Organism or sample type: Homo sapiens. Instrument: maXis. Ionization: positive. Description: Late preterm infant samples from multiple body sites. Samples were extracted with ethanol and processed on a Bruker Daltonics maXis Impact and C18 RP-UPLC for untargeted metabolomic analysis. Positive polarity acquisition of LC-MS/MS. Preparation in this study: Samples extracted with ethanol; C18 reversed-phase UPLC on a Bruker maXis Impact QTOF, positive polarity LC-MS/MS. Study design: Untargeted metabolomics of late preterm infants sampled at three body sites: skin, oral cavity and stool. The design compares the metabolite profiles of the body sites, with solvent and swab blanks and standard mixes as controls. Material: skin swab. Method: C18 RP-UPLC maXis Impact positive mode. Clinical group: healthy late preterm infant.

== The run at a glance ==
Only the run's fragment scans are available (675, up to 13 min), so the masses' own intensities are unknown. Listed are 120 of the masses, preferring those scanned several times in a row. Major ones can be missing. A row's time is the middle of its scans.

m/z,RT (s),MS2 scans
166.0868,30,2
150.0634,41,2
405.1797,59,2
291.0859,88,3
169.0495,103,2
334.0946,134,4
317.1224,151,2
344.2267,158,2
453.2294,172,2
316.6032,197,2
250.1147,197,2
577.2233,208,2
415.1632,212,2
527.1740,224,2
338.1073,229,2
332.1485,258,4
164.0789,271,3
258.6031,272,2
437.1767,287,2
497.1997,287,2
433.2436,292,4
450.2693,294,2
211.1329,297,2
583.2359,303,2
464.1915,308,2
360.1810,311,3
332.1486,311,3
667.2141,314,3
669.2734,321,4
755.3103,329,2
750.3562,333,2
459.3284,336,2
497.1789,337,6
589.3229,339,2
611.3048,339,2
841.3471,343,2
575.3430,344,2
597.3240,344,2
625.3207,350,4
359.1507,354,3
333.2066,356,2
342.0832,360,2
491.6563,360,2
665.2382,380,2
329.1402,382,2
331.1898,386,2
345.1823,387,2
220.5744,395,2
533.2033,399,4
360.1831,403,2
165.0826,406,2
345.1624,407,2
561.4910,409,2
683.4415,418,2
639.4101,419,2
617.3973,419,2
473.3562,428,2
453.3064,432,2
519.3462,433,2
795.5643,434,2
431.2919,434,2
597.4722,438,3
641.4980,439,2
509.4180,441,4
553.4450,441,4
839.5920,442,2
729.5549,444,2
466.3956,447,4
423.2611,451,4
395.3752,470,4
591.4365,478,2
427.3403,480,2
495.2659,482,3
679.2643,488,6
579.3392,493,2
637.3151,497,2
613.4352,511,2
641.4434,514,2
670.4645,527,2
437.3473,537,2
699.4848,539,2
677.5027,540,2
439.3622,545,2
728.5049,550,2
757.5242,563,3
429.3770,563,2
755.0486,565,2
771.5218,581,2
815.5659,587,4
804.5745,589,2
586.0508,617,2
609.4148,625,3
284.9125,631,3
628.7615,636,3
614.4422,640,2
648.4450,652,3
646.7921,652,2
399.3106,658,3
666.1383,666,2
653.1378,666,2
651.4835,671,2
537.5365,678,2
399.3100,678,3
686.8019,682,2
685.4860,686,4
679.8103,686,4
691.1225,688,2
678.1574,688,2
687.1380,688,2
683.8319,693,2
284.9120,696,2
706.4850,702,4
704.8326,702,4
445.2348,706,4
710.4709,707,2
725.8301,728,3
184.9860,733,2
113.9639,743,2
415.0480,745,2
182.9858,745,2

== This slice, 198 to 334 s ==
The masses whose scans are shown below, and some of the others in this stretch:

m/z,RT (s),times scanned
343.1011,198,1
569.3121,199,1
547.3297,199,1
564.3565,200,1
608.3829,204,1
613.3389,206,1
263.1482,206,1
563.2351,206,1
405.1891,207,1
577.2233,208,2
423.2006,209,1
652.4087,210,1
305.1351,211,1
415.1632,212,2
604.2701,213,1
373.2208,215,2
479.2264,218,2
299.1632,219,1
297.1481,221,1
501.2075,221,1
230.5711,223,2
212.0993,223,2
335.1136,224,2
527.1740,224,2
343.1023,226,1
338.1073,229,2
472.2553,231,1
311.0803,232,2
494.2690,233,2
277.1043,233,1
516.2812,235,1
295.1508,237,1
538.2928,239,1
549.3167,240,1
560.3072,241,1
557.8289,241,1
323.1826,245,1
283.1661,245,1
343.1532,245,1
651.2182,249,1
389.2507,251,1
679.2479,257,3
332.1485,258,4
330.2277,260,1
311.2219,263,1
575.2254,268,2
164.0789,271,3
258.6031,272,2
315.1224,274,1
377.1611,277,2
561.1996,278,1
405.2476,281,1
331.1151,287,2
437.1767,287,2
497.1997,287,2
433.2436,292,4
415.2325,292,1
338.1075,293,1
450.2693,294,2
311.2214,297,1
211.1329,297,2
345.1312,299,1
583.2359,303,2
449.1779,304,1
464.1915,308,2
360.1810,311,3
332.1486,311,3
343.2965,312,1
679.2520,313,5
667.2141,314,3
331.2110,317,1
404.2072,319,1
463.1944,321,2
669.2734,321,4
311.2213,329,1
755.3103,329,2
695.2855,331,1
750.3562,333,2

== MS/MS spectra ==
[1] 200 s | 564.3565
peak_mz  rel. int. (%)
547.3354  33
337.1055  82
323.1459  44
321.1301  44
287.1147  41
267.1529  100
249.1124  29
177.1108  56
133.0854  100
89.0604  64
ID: Likely dodecaethylene glycol, OCCOCCOCCOCCOCCOCCOCCOCCOCCOCCOCCOCCO (C24H50O13, [M+NH4]+).

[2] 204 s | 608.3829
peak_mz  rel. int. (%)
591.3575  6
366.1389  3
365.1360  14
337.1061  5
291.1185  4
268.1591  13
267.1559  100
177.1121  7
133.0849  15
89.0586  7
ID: Tentatively HO-PEG13-OH, OCCOCCOCCOCCOCCOCCOCCOCCOCCOCCOCCOCCOCCO (C26H54O14, [M+NH4]+).
Possible structures for C26H54O14 [M+NH4]+ (probability):
  HO-PEG13-OH, OCCOCCOCCOCCOCCOCCOCCOCCOCCOCCOCCOCCOCCO 70%
  something else 30%
Annotated peaks:
  591.3575: C26H55O14+ (NH3 lost)
  267.1559: C15H23O4+
  177.1121: C8H17O4+
  133.0849: C6H13O3+
  89.0586: C4H9O2+

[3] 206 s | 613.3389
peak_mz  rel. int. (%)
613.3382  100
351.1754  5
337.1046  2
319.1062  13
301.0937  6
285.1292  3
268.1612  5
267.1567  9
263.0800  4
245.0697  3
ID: Comes out with scan 2, and together they fit one molecule, C26H54O14, as [M+NH4]+ there and [M+Na]+ here. So this ion is probably C26H54NaO14+.
Annotated peaks:
  613.3382: precursor
  301.0937: C13H17O8+

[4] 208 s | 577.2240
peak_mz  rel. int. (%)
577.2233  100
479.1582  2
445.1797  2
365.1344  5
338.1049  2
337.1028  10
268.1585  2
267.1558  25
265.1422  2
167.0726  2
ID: Tentative composition C27H38NaO12+.
Possible structures for C27H38O12 [M+Na]+ (probability):
  Ssioriside, COc1cc(CC(CO)C(COC2OCC(O)C(O)C2O)Cc2cc(OC)c(O)c(OC)c2)cc(OC)c1O 44%
  something else 56%
Annotated peaks:
  577.2233: precursor
  479.1582: C23H27O11+
  445.1797: C22H30NaO8+
  365.1344: C20H22NaO5+
  337.1028: C18H18NaO5+

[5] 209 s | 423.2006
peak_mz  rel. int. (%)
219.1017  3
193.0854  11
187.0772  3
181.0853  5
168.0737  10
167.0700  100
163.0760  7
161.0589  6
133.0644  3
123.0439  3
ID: Tentatively 5,5'-Dimethoxysecoisolariciresinol, COc1cc(CC(CO)C(CO)Cc2cc(OC)c(O)c(OC)c2)cc(OC)c1O (C22H30O8, [M+H]+).
Possible structures for C22H30O8 [M+H]+ (probability):
  5,5'-Dimethoxysecoisolariciresinol, COc1cc(CC(CO)C(CO)Cc2cc(OC)c(O)c(OC)c2)cc(OC)c1O 55%
  COc1cc(CC(O)C(O)CC(O)CCc2cc(OC)c(O)c(OC)c2)ccc1O 4%
  something else 41%
Annotated peaks:
  193.0854: C11H13O3+
  181.0853: C10H13O3+
  167.0700: C9H11O3+
  163.0760: C10H11O2+
  161.0589: C10H9O2+

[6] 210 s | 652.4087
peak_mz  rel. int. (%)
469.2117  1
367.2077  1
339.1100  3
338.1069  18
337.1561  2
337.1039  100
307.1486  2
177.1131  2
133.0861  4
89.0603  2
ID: Tentative composition C28H62NO15+. This scan alone may not settle the call.

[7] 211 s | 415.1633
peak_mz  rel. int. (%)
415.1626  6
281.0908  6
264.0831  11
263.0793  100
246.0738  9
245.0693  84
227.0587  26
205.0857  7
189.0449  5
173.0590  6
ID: Tentative formulas, best first: C20H23N4O6+ 0.08.

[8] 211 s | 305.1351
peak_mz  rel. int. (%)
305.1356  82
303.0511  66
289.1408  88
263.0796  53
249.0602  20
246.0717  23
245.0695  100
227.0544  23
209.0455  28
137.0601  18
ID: Tentative composition C15H22NaO5+. Some main peaks are unassigned, so the spectrum may be mixed.

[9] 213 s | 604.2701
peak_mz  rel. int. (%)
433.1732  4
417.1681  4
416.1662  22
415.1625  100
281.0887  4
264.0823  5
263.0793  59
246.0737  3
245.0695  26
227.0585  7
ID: Tentative composition C30H39N5NaO7+. This ion alone may not settle the call.

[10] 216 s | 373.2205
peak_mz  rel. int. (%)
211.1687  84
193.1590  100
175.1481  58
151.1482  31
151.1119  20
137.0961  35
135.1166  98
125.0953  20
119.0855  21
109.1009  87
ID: Ion C19H33O7+, likely [M+H]+ of C19H32O7; structure open.
Possible structures for C19H32O7 [M+H]+ (probability):
  CC1=CC(=O)CC(C)(C)C1CCC(C)OC1OC(CO)C(O)C(O)C1O 12%
  something else 88%
Annotated peaks:
  211.1687: C13H23O2+
  193.1590: C13H21O+
  175.1481: C13H19+
  151.1482: C11H19+
  151.1119: C10H15O+
  137.0961: C9H13O+
  135.1166: C10H15+
  125.0953: C8H13O+
  119.0855: C9H11+
  109.1009: C8H13+

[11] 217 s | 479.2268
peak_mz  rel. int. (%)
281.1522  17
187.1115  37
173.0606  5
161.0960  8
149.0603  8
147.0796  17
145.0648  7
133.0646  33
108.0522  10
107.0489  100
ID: Tentatively OCC1OC(OC(CCc2ccc(O)cc2)CC(O)CCc2ccc(O)cc2)C(O)C(O)C1O or a related isomer (C25H34O9, [M+H]+).
Annotated peaks:
  281.1522: C19H21O2+
  187.1115: C13H15O+
  173.0606: C11H9O2+
  161.0960: C11H13O+
  149.0603: C9H9O2+
  147.0796: C10H11O+
  145.0648: C10H9O+
  133.0646: C9H9O+
  107.0489: C7H7O+

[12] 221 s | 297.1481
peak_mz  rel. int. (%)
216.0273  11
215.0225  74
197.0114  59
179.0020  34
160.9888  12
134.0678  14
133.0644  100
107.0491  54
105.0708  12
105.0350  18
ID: Composition C19H21O3+; not identified further. This scan alone may not settle the call. Some main peaks are unassigned, so the spectrum may be mixed.

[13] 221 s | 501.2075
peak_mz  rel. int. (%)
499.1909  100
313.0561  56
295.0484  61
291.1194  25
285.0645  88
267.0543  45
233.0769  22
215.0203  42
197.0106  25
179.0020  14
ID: Comes out with scan 11, and the two masses fit one molecule, C25H34O9, as [M+H]+ there and [M+Na]+ here. So this ion is probably C25H34NaO9+.

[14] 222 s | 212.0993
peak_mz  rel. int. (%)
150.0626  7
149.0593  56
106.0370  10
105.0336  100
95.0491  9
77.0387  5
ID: Likely 2-(2-Hydroxyethoxy)ethyl benzoate, O=C(OCCOCCO)c1ccccc1 (C11H14O4, [M+H]+). The selected precursor is its M+1 isotope peak.

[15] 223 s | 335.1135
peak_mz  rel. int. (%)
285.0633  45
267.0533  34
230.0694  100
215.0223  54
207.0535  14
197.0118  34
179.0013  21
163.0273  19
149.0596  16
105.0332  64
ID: Likely metal adduct ion.

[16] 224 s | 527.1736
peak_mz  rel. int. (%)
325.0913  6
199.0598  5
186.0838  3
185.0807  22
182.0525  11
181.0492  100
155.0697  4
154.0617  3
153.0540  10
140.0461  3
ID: Tentatively COc1cc(C(=O)OCC2OC(Oc3cc(OC)c(OC)c(OC)c3)C(O)C(O)C2O)cc(OC)c1O or a related isomer (C24H30O13, [M+H]+).
Possible structures for C24H30O13 [M+H]+ (probability):
  COc1cc(C(=O)OCC2OC(Oc3cc(OC)c(OC)c(OC)c3)C(O)C(O)C2O)cc(OC)c1O 12%
  COc1cc(OC)c(OC2OC(COC(=O)c3cc(OC)c(O)c(OC)c3)C(O)C(O)C2O)c(OC)c1 (in silico) 4%
  something else 84%
Annotated peaks:
  325.0913: C15H17O8+
  199.0598: C9H11O5+
  185.0807: C9H13O4+
  181.0492: C9H9O4+
  153.0540: C8H9O3+

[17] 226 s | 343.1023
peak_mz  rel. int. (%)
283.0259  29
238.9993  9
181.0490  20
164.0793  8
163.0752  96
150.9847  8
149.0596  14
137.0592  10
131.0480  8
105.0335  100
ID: Tentatively COc1cc(C(=O)OCC2OC(O)C(O)C(O)C2O)cc(OC)c1O or a related isomer (C15H20O10, [M+H-H2O]+). This scan alone may not settle the call.
Annotated peaks:
  181.0490: C9H9O4+
  163.0752: C10H11O2+
  149.0596: C9H9O2+
  137.0592: C8H9O2+
  131.0480: C9H7O+
  105.0335: C7H5O+

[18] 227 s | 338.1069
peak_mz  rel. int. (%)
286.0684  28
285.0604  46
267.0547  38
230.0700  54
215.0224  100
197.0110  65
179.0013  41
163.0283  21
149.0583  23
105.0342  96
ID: Tentative composition C18H18NaO5+. The selected precursor is its M+1 isotope peak.

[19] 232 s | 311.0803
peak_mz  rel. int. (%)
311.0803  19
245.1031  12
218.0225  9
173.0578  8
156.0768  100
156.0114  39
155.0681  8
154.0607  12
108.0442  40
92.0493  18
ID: Likely Sulfadimethoxine, COc1cc(NS(=O)(=O)c2ccc(N)cc2)nc(OC)n1 (C12H14N4O4S, [M+H]+).
Possible structures for C12H14N4O4S [M+H]+ (probability):
  Sulfadimethoxine, COc1cc(NS(=O)(=O)c2ccc(N)cc2)nc(OC)n1 79%
  sulphamoprine, COc1cc(OC)nc(NS(=O)(=O)c2ccc(N)cc2)n1 9%
  Sulfadoxine, COc1ncnc(NS(=O)(=O)c2ccc(N)cc2)c1OC 5%
  something else 7%
Annotated peaks:
  311.0803: precursor
  245.1031: C12H13N4O2+ (H2O2S lost)
  218.0225: C6H8N3O4S+ (piece *S(=O)(=O)Nc1cc(OC)nc(OC)n1)
  156.0768: C6H10N3O2+ (piece *Nc1cc(OC)nc(OC)n1)
  156.0114: C6H6NO2S+ (piece *S(=O)(=O)c1ccc(N)cc1)
  154.0607: C6H8N3O2+ (piece *Nc1cc(OC)nc(OC)n1)
  108.0442: C6H6NO+
  92.0493: C6H6N+ (piece *c1ccc(N)cc1)

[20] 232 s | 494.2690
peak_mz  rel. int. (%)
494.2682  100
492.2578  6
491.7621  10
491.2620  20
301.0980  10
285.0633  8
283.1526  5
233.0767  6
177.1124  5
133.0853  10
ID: Tentative composition C24H41NNaO8+. This ion alone may not settle the call.

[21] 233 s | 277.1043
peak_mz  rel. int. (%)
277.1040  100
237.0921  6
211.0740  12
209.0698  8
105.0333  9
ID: Tentative composition C13H18NaO5+. This scan alone may not settle the call.
Annotated peaks:
  277.1040: precursor
  105.0333: C7H5O+

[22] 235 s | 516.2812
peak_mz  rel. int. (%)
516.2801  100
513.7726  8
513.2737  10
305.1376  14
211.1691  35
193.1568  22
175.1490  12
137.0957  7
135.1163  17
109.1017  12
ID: Fragments with one fitting formula: 109.1017 C8H13+.

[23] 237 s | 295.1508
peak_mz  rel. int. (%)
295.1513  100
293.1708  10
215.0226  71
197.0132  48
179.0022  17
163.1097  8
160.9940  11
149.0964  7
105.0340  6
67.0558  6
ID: Precursor loses C5H8O4 to 163.1097. Fragments with one fitting formula: 67.0558 C5H7+.

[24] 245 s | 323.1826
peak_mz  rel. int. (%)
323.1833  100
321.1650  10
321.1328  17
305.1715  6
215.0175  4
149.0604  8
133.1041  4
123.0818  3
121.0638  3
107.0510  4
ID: Tentative composition C18H27O5+. This scan alone may not settle the call.

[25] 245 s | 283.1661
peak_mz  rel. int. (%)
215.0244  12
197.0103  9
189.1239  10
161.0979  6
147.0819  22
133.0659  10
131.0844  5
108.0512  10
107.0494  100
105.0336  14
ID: Tentative composition C19H23O2+. This scan alone may not settle the call.
Annotated peaks:
  161.0979: C11H13O+
  147.0819: C10H11O+
  133.0659: C9H9O+
  131.0844: C10H11+
  107.0494: C7H7O+
  105.0336: C7H5O+

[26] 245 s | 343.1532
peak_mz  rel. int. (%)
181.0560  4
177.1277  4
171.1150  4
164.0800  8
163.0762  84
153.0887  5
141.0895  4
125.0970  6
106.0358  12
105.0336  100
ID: Tentatively Di(propylene glycol) dibenzoate, CC(COCC(C)OC(=O)c1ccccc1)OC(=O)c1ccccc1 (C20H22O5, [M+H]+). Class: Benzene and substituted derivatives.
Possible structures for C20H22O5 [M+H]+ (probability):
  Di(propylene glycol) dibenzoate, CC(COCC(C)OC(=O)c1ccccc1)OC(=O)c1ccccc1 60%
  2-(2-benzoyloxypropoxy)propyl benzoate, CC(COC(=O)c1ccccc1)OCC(C)OC(=O)c1ccccc1 11%
  3-(3-benzoyloxypropoxy)propyl benzoate, O=C(OCCCOCCCOC(=O)c1ccccc1)c1ccccc1 10%
  2-(1-benzoyloxypropan-2-yloxy)propyl benzoate, CC(COC(=O)c1ccccc1)OC(C)COC(=O)c1ccccc1 9%
  something else 10%
Annotated peaks:
  163.0762: C10H11O2+
  125.0970: C8H13O+
  105.0336: C7H5O+

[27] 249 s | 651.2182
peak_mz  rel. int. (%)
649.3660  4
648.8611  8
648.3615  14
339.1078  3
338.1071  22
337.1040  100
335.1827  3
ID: Tentative composition C36H36NaO10+.

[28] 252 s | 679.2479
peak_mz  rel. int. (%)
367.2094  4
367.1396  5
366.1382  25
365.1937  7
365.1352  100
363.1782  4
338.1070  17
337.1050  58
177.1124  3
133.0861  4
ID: Tentative formulas, best first: C29H43O18+ 0.26.

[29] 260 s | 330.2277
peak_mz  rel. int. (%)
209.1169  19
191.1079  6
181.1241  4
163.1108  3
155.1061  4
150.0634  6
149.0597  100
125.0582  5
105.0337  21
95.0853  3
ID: Ion C17H32NO5+, likely [M+NH4]+ of C17H28O5; structure open. This scan alone may not settle the call.
Annotated peaks:
  181.1241: C11H17O2+
  149.0597: C9H9O2+
  125.0582: C7H9O2+
  105.0337: C7H5O+

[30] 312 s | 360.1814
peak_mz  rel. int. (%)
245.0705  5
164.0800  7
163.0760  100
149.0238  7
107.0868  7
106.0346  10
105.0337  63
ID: Tentatively Di(propylene glycol) dibenzoate, CC(COCC(C)OC(=O)c1ccccc1)OC(=O)c1ccccc1 (C20H22O5, [M+NH4]+). Class: Benzene and substituted derivatives.
Possible structures for C20H22O5 [M+NH4]+ (probability):
  Di(propylene glycol) dibenzoate, CC(COCC(C)OC(=O)c1ccccc1)OC(=O)c1ccccc1 63%
  2-(2-benzoyloxypropoxy)propyl benzoate, CC(COC(=O)c1ccccc1)OCC(C)OC(=O)c1ccccc1 14%
  2-(1-benzoyloxypropan-2-yloxy)propyl benzoate, CC(COC(=O)c1ccccc1)OC(C)COC(=O)c1ccccc1 6%
  3-(3-benzoyloxypropoxy)propyl benzoate, O=C(OCCCOCCCOC(=O)c1ccccc1)c1ccccc1 4%
  something else 13%
Annotated peaks:
  163.0760: C10H11O2+
  149.0238: C8H5O3+
  107.0868: C8H11+
  105.0337: C7H5O+

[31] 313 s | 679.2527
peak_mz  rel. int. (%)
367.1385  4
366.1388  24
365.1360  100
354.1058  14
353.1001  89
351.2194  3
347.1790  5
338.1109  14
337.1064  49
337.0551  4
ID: Tentative formulas, best first: C40H39O10+ 0.18.

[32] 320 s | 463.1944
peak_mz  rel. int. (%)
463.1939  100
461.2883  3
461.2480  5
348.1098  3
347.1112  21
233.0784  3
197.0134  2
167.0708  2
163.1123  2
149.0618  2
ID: Ion C22H32NaO9+, likely [M+Na]+ of C22H32O9; structure open.
Annotated peaks:
  463.1939: precursor
  347.1112: C16H20NaO7+
  167.0708: C9H11O3+
  163.1123: C11H15O+

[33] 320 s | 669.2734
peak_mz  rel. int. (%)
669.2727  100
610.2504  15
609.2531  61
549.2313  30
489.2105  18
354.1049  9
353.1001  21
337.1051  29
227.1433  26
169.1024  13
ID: Tentative composition C30H46NaO15+.
Annotated peaks:
  669.2727: precursor
  489.2105: C24H34NaO9+
  227.1433: C16H19O+
  169.1024: C13H13+

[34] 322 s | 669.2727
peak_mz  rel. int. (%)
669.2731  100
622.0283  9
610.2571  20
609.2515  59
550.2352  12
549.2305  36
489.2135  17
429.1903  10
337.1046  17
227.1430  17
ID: Tentative composition C30H46NaO15+.
Annotated peaks:
  669.2731: precursor
  609.2515: C28H42NaO13+ (C2H4O2 lost)
  429.1903: C22H30NaO7+

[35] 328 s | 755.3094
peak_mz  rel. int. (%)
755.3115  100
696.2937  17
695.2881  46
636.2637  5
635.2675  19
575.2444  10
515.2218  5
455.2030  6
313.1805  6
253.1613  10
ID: Tentative composition C34H52NaO17+.
Annotated peaks:
  755.3115: precursor
  695.2881: C32H48NaO15+ (C2H4O2 lost)
  575.2444: C28H40NaO11+
  515.2218: C26H36NaO9+
  455.2030: C24H32NaO7+
  253.1613: C18H21O+

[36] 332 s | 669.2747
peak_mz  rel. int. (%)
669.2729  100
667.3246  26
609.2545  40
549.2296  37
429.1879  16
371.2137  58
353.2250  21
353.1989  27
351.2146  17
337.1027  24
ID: Ion C30H46NaO15+, likely [M+Na]+ of C30H46O15; structure open.
Annotated peaks:
  669.2729: precursor
  429.1879: C22H30NaO7+
  353.1989: C19H29O6+

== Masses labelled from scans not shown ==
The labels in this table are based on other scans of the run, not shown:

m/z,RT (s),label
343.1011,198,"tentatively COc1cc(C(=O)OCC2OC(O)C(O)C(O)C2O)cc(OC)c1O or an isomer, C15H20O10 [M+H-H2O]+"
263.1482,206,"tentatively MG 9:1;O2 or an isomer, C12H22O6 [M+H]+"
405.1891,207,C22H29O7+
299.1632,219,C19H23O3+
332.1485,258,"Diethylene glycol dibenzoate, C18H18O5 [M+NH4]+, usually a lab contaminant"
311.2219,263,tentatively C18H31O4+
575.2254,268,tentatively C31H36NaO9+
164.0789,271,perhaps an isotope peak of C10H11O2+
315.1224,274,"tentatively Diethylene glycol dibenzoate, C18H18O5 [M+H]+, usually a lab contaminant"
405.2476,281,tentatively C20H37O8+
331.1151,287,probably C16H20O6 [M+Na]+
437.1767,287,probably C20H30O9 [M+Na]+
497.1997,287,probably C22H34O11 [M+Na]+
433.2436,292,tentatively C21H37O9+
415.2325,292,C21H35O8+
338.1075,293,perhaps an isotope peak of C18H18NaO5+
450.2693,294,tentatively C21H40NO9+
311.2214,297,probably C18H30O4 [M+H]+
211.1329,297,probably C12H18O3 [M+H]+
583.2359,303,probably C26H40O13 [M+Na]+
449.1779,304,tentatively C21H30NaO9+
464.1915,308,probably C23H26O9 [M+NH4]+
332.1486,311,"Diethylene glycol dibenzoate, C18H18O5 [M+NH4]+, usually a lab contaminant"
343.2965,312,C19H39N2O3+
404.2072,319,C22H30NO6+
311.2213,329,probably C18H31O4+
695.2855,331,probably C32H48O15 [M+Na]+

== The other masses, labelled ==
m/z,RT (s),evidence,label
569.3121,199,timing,"probably [M+Na]+ of the molecule that gives 564.3565 (likely dodecaethylene glycol), usually a lab contaminant"
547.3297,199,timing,"probably [M+H]+ of the molecule that gives 564.3565 (likely dodecaethylene glycol), usually a lab contaminant"
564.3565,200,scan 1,"likely dodecaethylene glycol, C24H50O13 [M+NH4]+, usually a lab contaminant"
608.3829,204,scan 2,"tentatively HO-PEG13-OH, C26H54O14 [M+NH4]+, usually a lab contaminant"
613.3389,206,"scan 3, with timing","probably [M+Na]+ of the molecule that gives 608.3829 (tentatively HO-PEG13-OH), usually a lab contaminant"
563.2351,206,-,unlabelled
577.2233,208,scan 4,tentatively C27H38NaO12+
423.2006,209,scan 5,"tentatively 5,5'-Dimethoxysecoisolariciresinol, C22H30O8 [M+H]+"
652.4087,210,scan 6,tentatively C28H62NO15+
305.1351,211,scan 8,tentatively C15H22NaO5+ (the spectrum may be mixed)
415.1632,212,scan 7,unlabelled
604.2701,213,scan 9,tentatively C30H39N5NaO7+
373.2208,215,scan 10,probably C19H32O7 [M+H]+
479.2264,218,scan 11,"tentatively OCC1OC(OC(CCc2ccc(O)cc2)CC(O)CCc2ccc(O)cc2)C(O)C(O)C1O or an isomer, C25H34O9 [M+H]+"
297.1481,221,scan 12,probably C19H21O3+ (the spectrum may be mixed)
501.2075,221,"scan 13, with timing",probably [M+Na]+ of the molecule that gives 479.2264 (C25H34O9)
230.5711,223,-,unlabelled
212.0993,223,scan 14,perhaps an isotope peak of C11H15O4+
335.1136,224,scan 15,probably a metal adduct ion
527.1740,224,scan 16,"tentatively COc1cc(C(=O)OCC2OC(Oc3cc(OC)c(OC)c(OC)c3)C(O)C(O)C2O)cc(OC)c1O or an isomer, C24H30O13 [M+H]+"
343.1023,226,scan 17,"tentatively COc1cc(C(=O)OCC2OC(O)C(O)C(O)C2O)cc(OC)c1O or an isomer, C15H20O10 [M+H-H2O]+"
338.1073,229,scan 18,perhaps an isotope peak of C18H18NaO5+
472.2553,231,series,"probably an ethoxylated polymer, in a series 44.026 Da apart in neutral mass"
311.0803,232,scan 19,"likely Sulfadimethoxine, C12H14N4O4S [M+H]+, often an added standard"
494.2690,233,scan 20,"tentatively C24H41NNaO8+, in a PEG-type series, so probably a contaminant"
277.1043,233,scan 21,tentatively C13H18NaO5+
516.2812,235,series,"probably an ethoxylated polymer, in a series 44.026 Da apart in neutral mass"
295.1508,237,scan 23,unlabelled
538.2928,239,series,"probably an ethoxylated polymer, in a series 44.026 Da apart in neutral mass"
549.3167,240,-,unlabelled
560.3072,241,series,"probably an ethoxylated polymer, in a series 44.026 Da apart in neutral mass"
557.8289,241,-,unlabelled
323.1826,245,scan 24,tentatively C18H27O5+
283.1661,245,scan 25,tentatively C19H23O2+
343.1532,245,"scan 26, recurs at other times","tentatively Di(propylene glycol) dibenzoate, C20H22O5 [M+H]+, usually a lab contaminant (perhaps background, or a peak's tail)"
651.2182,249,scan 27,tentatively C36H36NaO10+
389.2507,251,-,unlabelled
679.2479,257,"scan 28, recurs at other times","unlabelled (perhaps background, or a peak's tail)"
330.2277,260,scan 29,probably C17H28O5 [M+NH4]+
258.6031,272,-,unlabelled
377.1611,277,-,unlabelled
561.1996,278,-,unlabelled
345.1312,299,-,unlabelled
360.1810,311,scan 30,"tentatively Di(propylene glycol) dibenzoate, C20H22O5 [M+NH4]+, usually a lab contaminant"
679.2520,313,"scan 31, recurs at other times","unlabelled (perhaps background, or a peak's tail)"
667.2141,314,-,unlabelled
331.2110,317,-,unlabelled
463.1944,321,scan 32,probably C22H32O9 [M+Na]+
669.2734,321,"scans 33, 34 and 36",probably C30H46O15 [M+Na]+
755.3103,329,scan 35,tentatively C34H52NaO17+
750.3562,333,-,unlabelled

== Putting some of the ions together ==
- At 200 s, 3 masses probably come from one molecule, likely dodecaethylene glycol (C24H50O13), usually a lab contaminant: 564.3565 [M+NH4]+, 547.3297 [M+H]+ and 569.3121 [M+Na]+.
- At 204 s, 2 masses probably come from one molecule, tentatively HO-PEG13-OH (C26H54O14), usually a lab contaminant: 608.3829 [M+NH4]+ and 613.3389 [M+Na]+.
- At 218 s, 2 masses probably come from one molecule, tentatively OCC1OC(OC(CCc2ccc(O)cc2)CC(O)CCc2ccc(O)cc2)C(O)C(O)C1O or an isomer (C25H34O9): 479.2264 [M+H]+ and 501.2075 [M+Na]+.